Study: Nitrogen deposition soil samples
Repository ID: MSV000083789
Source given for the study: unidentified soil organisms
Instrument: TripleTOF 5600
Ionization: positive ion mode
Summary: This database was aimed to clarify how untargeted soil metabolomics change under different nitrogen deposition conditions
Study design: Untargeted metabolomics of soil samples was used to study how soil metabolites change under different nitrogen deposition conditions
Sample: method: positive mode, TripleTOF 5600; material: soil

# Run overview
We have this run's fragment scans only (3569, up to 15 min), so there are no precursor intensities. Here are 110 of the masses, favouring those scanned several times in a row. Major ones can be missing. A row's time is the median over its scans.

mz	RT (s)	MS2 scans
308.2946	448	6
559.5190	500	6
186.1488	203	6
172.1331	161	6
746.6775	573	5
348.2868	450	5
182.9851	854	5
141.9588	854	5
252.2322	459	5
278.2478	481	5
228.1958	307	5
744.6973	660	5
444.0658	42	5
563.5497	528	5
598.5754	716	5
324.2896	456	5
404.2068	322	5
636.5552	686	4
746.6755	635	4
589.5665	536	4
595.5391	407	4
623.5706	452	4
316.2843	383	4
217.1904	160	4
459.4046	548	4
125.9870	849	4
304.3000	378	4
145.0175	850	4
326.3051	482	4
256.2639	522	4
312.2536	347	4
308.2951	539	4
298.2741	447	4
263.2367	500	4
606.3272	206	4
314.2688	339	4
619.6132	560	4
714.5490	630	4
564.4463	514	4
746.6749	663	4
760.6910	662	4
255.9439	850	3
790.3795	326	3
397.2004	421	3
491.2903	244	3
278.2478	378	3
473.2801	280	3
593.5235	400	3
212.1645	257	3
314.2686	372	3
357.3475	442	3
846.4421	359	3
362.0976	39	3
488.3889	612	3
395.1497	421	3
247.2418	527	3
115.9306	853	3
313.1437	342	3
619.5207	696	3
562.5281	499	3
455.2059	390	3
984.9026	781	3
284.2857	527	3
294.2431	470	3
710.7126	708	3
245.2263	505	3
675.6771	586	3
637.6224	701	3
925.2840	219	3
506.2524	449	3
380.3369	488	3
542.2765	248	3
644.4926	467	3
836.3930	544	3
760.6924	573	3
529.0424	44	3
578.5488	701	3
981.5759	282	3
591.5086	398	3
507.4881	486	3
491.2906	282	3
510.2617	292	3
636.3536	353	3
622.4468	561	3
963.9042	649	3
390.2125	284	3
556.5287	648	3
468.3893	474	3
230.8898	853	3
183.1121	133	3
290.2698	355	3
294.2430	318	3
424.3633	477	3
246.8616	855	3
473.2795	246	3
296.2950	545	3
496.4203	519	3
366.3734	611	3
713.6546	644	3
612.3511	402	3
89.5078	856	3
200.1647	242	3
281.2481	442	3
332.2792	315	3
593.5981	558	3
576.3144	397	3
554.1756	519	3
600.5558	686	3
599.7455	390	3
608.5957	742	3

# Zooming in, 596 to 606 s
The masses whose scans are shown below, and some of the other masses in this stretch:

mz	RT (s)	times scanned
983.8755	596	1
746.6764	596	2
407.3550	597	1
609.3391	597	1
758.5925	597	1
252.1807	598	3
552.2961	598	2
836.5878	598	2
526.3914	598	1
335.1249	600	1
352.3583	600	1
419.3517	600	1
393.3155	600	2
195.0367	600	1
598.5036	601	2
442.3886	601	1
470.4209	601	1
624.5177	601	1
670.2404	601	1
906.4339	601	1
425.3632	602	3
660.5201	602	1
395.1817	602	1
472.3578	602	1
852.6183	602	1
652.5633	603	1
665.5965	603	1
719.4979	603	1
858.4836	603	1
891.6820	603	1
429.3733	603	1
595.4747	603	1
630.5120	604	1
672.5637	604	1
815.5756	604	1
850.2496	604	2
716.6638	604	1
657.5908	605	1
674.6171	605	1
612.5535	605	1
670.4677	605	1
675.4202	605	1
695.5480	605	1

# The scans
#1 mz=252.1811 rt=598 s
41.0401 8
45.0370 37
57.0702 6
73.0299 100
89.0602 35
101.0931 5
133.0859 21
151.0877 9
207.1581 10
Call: Tentatively 2-[2-(2-butoxyethoxy)ethoxy]ethyl formate, CCCCOCCOCCOCCOC=O (C11H22O5, [M+NH4]+). (p = 0.60). Class: Carboxylic acids and derivatives.
Ranked candidates for C11H22O5 [M+NH4]+:
- 2-[2-(2-butoxyethoxy)ethoxy]ethyl formate, CCCCOCCOCCOCCOC=O: 0.60
- none of these: 0.40
Assigned peaks:
- m/z 207.1581 C10H23O4+ (loss of CH3NO)
- m/z 133.0859 C6H13O3+ (loss of C5H13NO2)
- m/z 89.0602 C4H9O2+ (loss of C7H17NO3)
- m/z 73.0299 C3H5O2+
- m/z 57.0702 C4H9+ (loss of C7H17NO5)
- m/z 41.0401 C3H5+

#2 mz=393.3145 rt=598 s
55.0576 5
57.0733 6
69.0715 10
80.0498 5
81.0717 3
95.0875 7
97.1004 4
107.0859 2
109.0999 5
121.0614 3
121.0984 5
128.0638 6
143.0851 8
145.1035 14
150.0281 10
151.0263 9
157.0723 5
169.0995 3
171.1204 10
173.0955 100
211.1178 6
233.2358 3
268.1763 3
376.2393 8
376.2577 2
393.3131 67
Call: Tentatively Ergosta-4,6,8(14),22-tetraen-3-one, CC(C)C(C)C=CC(C)C1CCC2=C3C=CC4=CC(=O)CCC4(C)C3CCC21C (C28H40O, [M+H]+). A better scan would help confirm this. (p = 0.62).
Ranked candidates for C28H40O [M+H]+:
- Ergosta-4,6,8(14),22-tetraen-3-one, CC(C)C(C)C=CC(C)C1CCC2=C3C=CC4=CC(=O)CCC4(C)C3CCC21C: 0.62
- none of these: 0.38
Assigned peaks:
- m/z 393.3131 C28H41O+ (precursor)
- m/z 173.0955 C12H13O+
- m/z 143.0851 C11H11+
- m/z 109.0999 C8H13+
- m/z 97.1004 C7H13+
- m/z 69.0715 C5H9+

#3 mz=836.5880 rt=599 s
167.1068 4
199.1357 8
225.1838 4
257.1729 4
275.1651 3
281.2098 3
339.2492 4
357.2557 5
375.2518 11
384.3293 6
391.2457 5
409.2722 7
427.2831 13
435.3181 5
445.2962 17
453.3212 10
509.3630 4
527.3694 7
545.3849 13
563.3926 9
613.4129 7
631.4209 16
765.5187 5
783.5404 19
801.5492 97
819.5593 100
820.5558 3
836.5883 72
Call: Likely formula C47H78O11 ([M+NH4]+, ion C47H82NO11+). (p = 0.82).
Assigned peaks:
- m/z 836.5883 C47H82NO11+ (precursor)
- m/z 819.5593 C47H79O11+ (loss of NH3)
- m/z 801.5492 C47H77O10+ (loss of H2O + NH3)
- m/z 783.5404 C47H75O9+ (loss of 2 H2O + NH3)
- m/z 765.5187 C43H73O11+ (loss of C4H9N)
- m/z 631.4209 C37H59O8+
- m/z 563.3926 C33H55O7+
- m/z 545.3849 C33H53O6+
- m/z 527.3694 C33H51O5+
- m/z 509.3630 C26H53O9+
- m/z 453.3212 C26H45O6+
- m/z 445.2962 C27H41O5+
- m/z 427.2831 C27H39O4+
- m/z 409.2722 C27H37O3+
- m/z 391.2457 C23H35O5+
- m/z 384.3293 C26H42NO+
- m/z 375.2518 C23H35O4+
- m/z 357.2557 C27H33+
- m/z 167.1068 C10H15O2+

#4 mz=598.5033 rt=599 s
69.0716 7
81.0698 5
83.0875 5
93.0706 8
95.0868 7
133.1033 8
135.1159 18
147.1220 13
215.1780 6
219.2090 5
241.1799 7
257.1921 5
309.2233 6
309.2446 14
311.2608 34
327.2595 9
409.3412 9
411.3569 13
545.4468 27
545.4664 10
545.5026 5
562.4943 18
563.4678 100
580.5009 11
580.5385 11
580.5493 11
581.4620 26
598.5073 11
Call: Ion formula probably C35H68NO6+. (p = 0.74).
Assigned peaks:
- m/z 598.5073 C35H68NO6+ (precursor)
- m/z 563.4678 C35H63O5+ (loss of H2O + NH3)
- m/z 309.2233 C22H29O+
- m/z 257.1921 C18H25O+
- m/z 241.1799 C14H25O3+
- m/z 219.2090 C16H27+
- m/z 215.1780 C16H23+
- m/z 135.1159 C10H15+
- m/z 95.0868 C7H11+
- m/z 93.0706 C7H9+
- m/z 81.0698 C6H9+

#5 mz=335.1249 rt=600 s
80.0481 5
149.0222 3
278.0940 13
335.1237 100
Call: Composition C19H20NaO4+; not identified further. Another ion of the same compound would help confirm this.

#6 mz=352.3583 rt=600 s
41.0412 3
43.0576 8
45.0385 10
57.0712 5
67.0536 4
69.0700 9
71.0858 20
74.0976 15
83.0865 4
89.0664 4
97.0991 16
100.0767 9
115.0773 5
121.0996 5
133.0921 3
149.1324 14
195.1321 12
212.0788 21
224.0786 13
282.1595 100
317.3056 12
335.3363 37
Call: Low-mass fragments fit 74.0976 C4H12N+, 71.0858 C5H11+, 69.0700 C5H9+, 57.0712 C4H9+. No confident formula. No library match.

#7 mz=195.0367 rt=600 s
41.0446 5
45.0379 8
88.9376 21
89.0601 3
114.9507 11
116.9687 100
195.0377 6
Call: Reads as inorganic or metal-containing ion. (p = 0.80)

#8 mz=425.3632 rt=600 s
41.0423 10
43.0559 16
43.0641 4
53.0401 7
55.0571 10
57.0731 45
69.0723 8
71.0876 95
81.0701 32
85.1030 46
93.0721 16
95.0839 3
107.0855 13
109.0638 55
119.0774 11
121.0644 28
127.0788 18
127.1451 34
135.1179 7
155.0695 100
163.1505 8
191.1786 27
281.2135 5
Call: Composition C26H49O4+; not identified further. A better scan would help confirm this.

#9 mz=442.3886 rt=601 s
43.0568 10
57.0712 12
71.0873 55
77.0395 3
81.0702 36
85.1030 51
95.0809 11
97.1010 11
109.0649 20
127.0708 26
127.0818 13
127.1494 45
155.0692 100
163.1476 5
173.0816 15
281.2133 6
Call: Tentatively DINCH, CC(C)CCCCCCOC(=O)C1CCCCC1C(=O)OCCCCCCC(C)C (C26H48O4, [M+NH4]+). (p = 0.64). Class: Fatty Acyls.
Ranked candidates for C26H48O4 [M+NH4]+:
- DINCH, CC(C)CCCCCCOC(=O)C1CCCCC1C(=O)OCCCCCCC(C)C: 0.64
- bis(3,5,5-trimethylhexyl) cyclohexane-1,2-dicarboxylate, CC(CCOC(=O)C1CCCCC1C(=O)OCCC(C)CC(C)(C)C)CC(C)(C)C: 0.10
- dinonyl cyclohexane-1,2-dicarboxylate, CCCCCCCCCOC(=O)C1CCCCC1C(=O)OCCCCCCCCC: 0.05
- bis(2,6-dimethylheptyl) cyclohexane-1,2-dicarboxylate, CC(C)CCCC(C)COC(=O)C1CCCCC1C(=O)OCC(C)CCCC(C)C: 0.04
- bis(4-methyloctyl) (1R,2S)-cyclohexane-1,2-dicarboxylate, CCCCC(C)CCCOC(=O)C1CCCCC1C(=O)OCCCC(C)CCCC: 0.04
- none of these: 0.13
Assigned peaks:
- m/z 173.0816 C8H13O4+
- m/z 163.1476 C12H19+
- m/z 155.0692 C8H11O3+
- m/z 127.1494 C9H19+
- m/z 109.0649 C7H9O+
- m/z 97.1010 C7H13+
- m/z 81.0702 C6H9+
- m/z 57.0712 C4H9+

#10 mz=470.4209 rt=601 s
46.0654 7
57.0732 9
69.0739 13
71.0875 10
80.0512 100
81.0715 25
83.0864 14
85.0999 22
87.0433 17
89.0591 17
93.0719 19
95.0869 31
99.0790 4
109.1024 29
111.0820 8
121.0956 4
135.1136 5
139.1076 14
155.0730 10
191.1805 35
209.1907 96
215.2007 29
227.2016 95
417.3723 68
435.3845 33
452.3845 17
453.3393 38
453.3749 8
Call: Composition C28H56NO4+; not identified further. (p = 1.00).
Assigned peaks:
- m/z 435.3845 C28H51O3+ (loss of H2O + NH3)
- m/z 417.3723 C28H49O2+ (loss of 2 H2O + NH3)
- m/z 227.2016 C14H27O2+
- m/z 215.2007 C13H27O2+
- m/z 209.1907 C14H25O+
- m/z 191.1805 C14H23+
- m/z 111.0820 C7H11O+
- m/z 109.1024 C8H13+
- m/z 95.0869 C7H11+
- m/z 87.0433 C4H7O2+
- m/z 85.0999 C6H13+
- m/z 83.0864 C6H11+
- m/z 81.0715 C6H9+

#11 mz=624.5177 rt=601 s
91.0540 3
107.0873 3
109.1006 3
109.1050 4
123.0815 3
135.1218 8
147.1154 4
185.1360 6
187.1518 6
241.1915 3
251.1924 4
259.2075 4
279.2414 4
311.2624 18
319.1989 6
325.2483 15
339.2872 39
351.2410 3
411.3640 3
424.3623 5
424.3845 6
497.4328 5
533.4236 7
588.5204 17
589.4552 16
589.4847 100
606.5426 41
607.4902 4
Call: Ion formula probably C37H70NO6+. A better scan would help confirm this. (p = 0.69).
Assigned peaks:
- m/z 589.4847 C37H65O5+ (loss of H2O + NH3)
- m/z 497.4328 C34H57O2+
- m/z 339.2872 C21H39O3+

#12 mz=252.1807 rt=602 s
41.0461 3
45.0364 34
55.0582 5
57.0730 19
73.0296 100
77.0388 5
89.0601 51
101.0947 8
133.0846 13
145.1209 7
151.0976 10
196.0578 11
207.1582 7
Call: Tentatively 2-[2-(2-butoxyethoxy)ethoxy]ethyl formate, CCCCOCCOCCOCCOC=O (C11H22O5, [M+NH4]+). (p = 0.60). Class: Carboxylic acids and derivatives.
Ranked candidates for C11H22O5 [M+NH4]+:
- 2-[2-(2-butoxyethoxy)ethoxy]ethyl formate, CCCCOCCOCCOCCOC=O: 0.60
- none of these: 0.40
Assigned peaks:
- m/z 207.1582 C10H23O4+ (loss of CH3NO)
- m/z 151.0976 C6H15O4+ (loss of C5H11NO)
- m/z 145.1209 C8H17O2+ (loss of C3H9NO3)
- m/z 133.0846 C6H13O3+ (loss of C5H13NO2)
- m/z 101.0947 C6H13O+ (loss of C5H13NO4)
- m/z 89.0601 C4H9O2+ (loss of C7H17NO3)
- m/z 77.0388 C6H5+
- m/z 73.0296 C3H5O2+

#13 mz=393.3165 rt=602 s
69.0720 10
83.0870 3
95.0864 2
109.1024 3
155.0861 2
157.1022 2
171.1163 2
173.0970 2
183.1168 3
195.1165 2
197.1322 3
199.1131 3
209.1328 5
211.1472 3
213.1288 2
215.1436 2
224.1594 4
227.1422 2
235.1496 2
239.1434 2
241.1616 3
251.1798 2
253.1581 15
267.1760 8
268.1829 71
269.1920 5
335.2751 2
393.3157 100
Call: Tentatively Ergosta-4,6,8(14),22-tetraen-3-one, CC(C)C(C)C=CC(C)C1CCC2=C3C=CC4=CC(=O)CCC4(C)C3CCC21C (C28H40O, [M+H]+). (p = 0.66).
Ranked candidates for C28H40O [M+H]+:
- Ergosta-4,6,8(14),22-tetraen-3-one, CC(C)C(C)C=CC(C)C1CCC2=C3C=CC4=CC(=O)CCC4(C)C3CCC21C: 0.66
- none of these: 0.34
Assigned peaks:
- m/z 393.3157 C28H41O+ (precursor)
- m/z 269.1920 C19H25O+ (loss of C9H16)
- m/z 267.1760 C19H23O+ (loss of C9H18)
- m/z 253.1581 C18H21O+ (loss of C10H20)
- m/z 211.1472 C16H19+ (loss of C12H22O)
- m/z 209.1328 C16H17+ (loss of C12H24O)
- m/z 199.1131 C14H15O+ (loss of C14H26)
- m/z 197.1322 C15H17+ (loss of C13H24O)
- m/z 183.1168 C14H15+
- m/z 83.0870 C6H11+

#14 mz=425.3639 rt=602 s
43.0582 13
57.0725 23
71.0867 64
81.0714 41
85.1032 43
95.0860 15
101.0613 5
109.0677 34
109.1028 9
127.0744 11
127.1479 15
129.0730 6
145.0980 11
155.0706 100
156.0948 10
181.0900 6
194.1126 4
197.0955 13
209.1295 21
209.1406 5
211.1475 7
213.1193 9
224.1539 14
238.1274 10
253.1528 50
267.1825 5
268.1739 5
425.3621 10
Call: Comes out with scan 9, and together they fit one molecule, C26H48O4, as [M+NH4]+ there and [M+H]+ here. [M+H]+ of C26H48O4, probably DINCH, CC(C)CCCCCCOC(=O)C1CCCCC1C(=O)OCCCCCCC(C)C. (p = 0.71).
Ranked candidates for C26H48O4 [M+H]+:
- DINCH, CC(C)CCCCCCOC(=O)C1CCCCC1C(=O)OCCCCCCC(C)C: 0.71
- bis(3,5,5-trimethylhexyl) cyclohexane-1,2-dicarboxylate, CC(CCOC(=O)C1CCCCC1C(=O)OCCC(C)CC(C)(C)C)CC(C)(C)C: 0.09
- none of these: 0.20
Assigned peaks:
- m/z 425.3621 C26H49O4+ (precursor)
- m/z 211.1475 C16H19+
- m/z 155.0706 C8H11O3+
- m/z 127.1479 C9H19+
- m/z 127.0744 C7H11O2+
- m/z 95.0860 C7H11+
- m/z 81.0714 C6H9+
- m/z 71.0867 C5H11+

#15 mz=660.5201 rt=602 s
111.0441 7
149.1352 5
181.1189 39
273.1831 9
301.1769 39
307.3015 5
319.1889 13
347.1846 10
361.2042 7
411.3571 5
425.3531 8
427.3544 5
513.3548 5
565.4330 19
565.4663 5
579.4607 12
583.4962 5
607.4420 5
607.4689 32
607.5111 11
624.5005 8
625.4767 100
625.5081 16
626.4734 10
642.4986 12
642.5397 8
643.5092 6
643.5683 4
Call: Ion formula probably C40H70NO6+. (p = 0.84).
Assigned peaks:
- m/z 626.4734 C39H64NO5+
- m/z 625.4767 C40H65O5+ (loss of H2O + NH3)
- m/z 624.5005 C40H66NO4+ (loss of 2 H2O)
- m/z 607.4689 C40H63O4+ (loss of 2 H2O + NH3)
- m/z 583.4962 C35H67O6+ (loss of C5H3N)
- m/z 579.4607 C35H63O6+ (loss of C5H7N)
- m/z 565.4663 C38H61O3+
- m/z 427.3544 C29H47O2+
- m/z 347.1846 C20H27O5+
- m/z 319.1889 C19H27O4+
- m/z 307.3015 C21H39O+
- m/z 301.1769 C19H25O3+
- m/z 273.1831 C18H25O2+
- m/z 111.0441 C6H7O2+

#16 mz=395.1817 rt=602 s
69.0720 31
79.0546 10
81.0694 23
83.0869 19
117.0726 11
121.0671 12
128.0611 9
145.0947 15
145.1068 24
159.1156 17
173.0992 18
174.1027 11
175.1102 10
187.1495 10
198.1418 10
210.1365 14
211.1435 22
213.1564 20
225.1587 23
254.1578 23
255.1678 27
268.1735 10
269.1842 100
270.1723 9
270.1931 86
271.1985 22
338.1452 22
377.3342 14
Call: Low-mass fragments fit 83.0869 C6H11+, 79.0546 C6H7+. No confident formula. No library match.

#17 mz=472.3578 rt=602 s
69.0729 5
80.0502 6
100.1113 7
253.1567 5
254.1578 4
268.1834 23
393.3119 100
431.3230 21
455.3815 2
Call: Low-mass fragments fit 100.1113 C6H14N+, 80.0502 C5H6N+. No confident formula. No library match.

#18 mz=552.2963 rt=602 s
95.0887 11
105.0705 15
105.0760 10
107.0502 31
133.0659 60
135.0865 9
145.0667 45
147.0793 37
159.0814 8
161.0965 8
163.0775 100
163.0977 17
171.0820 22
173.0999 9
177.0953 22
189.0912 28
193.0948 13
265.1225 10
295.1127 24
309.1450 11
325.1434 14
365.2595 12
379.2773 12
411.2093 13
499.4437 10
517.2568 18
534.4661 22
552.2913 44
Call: Ion formula probably C32H42NO7+. (p = 0.80).
Assigned peaks:
- m/z 552.2913 C32H42NO7+ (precursor)
- m/z 517.2568 C32H37O6+ (loss of H2O + NH3)
- m/z 325.1434 C20H21O4+
- m/z 309.1450 C20H21O3+
- m/z 295.1127 C22H15O+
- m/z 265.1225 C18H17O2+
- m/z 189.0912 C12H13O2+
- m/z 171.0820 C12H11O+
- m/z 163.0977 C7H15O4+
- m/z 161.0965 C11H13O+
- m/z 159.0814 C11H11O+
- m/z 147.0793 C10H11O+
- m/z 133.0659 C9H9O+
- m/z 107.0502 C7H7O+
- m/z 105.0705 C8H9+

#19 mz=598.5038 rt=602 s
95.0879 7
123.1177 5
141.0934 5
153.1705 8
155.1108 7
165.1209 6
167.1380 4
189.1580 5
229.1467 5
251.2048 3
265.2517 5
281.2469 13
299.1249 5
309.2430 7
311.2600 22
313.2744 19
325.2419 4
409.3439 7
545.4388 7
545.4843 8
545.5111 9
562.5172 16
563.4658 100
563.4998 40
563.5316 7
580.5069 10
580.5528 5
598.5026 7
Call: Ion formula probably C35H68NO6+. (p = 0.63).
Assigned peaks:
- m/z 598.5026 C35H68NO6+ (precursor)
- m/z 563.4658 C35H63O5+ (loss of H2O + NH3)
- m/z 313.2744 C19H37O3+
- m/z 309.2430 C19H33O3+
- m/z 281.2469 C18H33O2+
- m/z 265.2517 C18H33O+
- m/z 123.1177 C9H15+

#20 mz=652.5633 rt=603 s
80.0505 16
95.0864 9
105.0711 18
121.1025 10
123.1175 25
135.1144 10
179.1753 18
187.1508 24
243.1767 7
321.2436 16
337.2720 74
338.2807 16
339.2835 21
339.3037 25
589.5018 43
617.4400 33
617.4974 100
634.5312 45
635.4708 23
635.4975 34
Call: Low-mass fragments fit 123.1175 C9H15+, 121.1025 C9H13+, 95.0864 C7H11+, 80.0505 C5H6N+. No confident formula. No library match.

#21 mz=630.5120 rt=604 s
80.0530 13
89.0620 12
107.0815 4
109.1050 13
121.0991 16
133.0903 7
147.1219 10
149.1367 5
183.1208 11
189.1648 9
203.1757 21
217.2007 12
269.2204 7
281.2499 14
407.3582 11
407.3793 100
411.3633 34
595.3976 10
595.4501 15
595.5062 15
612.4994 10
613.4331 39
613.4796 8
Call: Ion formula probably C39H68NO5+.

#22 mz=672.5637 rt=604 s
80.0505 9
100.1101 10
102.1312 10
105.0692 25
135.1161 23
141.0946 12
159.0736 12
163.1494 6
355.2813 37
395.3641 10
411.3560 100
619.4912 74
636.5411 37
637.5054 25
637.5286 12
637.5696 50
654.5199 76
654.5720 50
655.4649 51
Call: Mass differences fit H2O + NH3 to 637.5286, 2 H2O to 636.5411. Low-mass fragments fit 163.1494 C12H19+, 80.0505 C5H6N+. No confident formula. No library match.

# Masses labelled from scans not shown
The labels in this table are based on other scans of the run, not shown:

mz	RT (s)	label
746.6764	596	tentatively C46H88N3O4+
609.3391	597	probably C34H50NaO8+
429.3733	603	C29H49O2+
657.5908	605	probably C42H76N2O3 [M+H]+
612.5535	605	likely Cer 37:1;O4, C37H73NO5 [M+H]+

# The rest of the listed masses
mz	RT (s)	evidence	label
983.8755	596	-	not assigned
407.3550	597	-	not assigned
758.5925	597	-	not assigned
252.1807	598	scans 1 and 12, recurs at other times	tentatively 2-[2-(2-butoxyethoxy)ethoxy]ethyl formate, C11H22O5 [M+NH4]+, usually a lab contaminant (perhaps background, or a peak's tail)
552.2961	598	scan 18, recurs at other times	tentatively C32H42NO7+ (perhaps background, or a peak's tail)
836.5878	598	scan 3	probably C47H78O11 [M+NH4]+
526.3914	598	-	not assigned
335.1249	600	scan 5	probably C19H20NaO4+
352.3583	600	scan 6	not assigned
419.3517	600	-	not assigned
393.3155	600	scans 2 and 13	tentatively Ergosta-4,6,8(14),22-tetraen-3-one, C28H40O [M+H]+
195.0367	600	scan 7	probably an inorganic or metal-containing ion
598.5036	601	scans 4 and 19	tentatively C35H68NO6+
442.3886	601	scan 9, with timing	probably [M+NH4]+ of the molecule that gives 425.3632 (likely DINCH), usually a lab contaminant
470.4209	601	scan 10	C28H56NO4+
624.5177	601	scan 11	tentatively C37H70NO6+
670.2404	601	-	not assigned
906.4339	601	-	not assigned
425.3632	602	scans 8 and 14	likely DINCH, C26H48O4 [M+H]+, usually a lab contaminant
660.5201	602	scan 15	tentatively C40H70NO6+
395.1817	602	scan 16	not assigned
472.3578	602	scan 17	not assigned
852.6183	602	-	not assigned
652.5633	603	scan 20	not assigned
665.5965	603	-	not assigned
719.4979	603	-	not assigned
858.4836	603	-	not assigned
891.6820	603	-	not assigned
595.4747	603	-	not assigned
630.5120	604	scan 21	tentatively C39H68NO5+
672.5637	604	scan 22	not assigned
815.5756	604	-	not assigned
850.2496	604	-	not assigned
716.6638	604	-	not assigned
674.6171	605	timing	probably [M+NH4]+ of the molecule that gives 657.5908 (C42H76N2O3)
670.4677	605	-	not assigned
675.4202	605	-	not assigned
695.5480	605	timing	probably [M+K]+ of the molecule that gives 657.5908 (C42H76N2O3)

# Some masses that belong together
- At 602 s, 2 masses probably come from one molecule, likely DINCH (C26H48O4), usually a lab contaminant: 425.3632 [M+H]+ and 442.3886 [M+NH4]+.
- At 605 s, 3 masses probably come from one molecule, C42H76N2O3: 657.5908 [M+H]+, 674.6171 [M+NH4]+ and 695.5480 [M+K]+.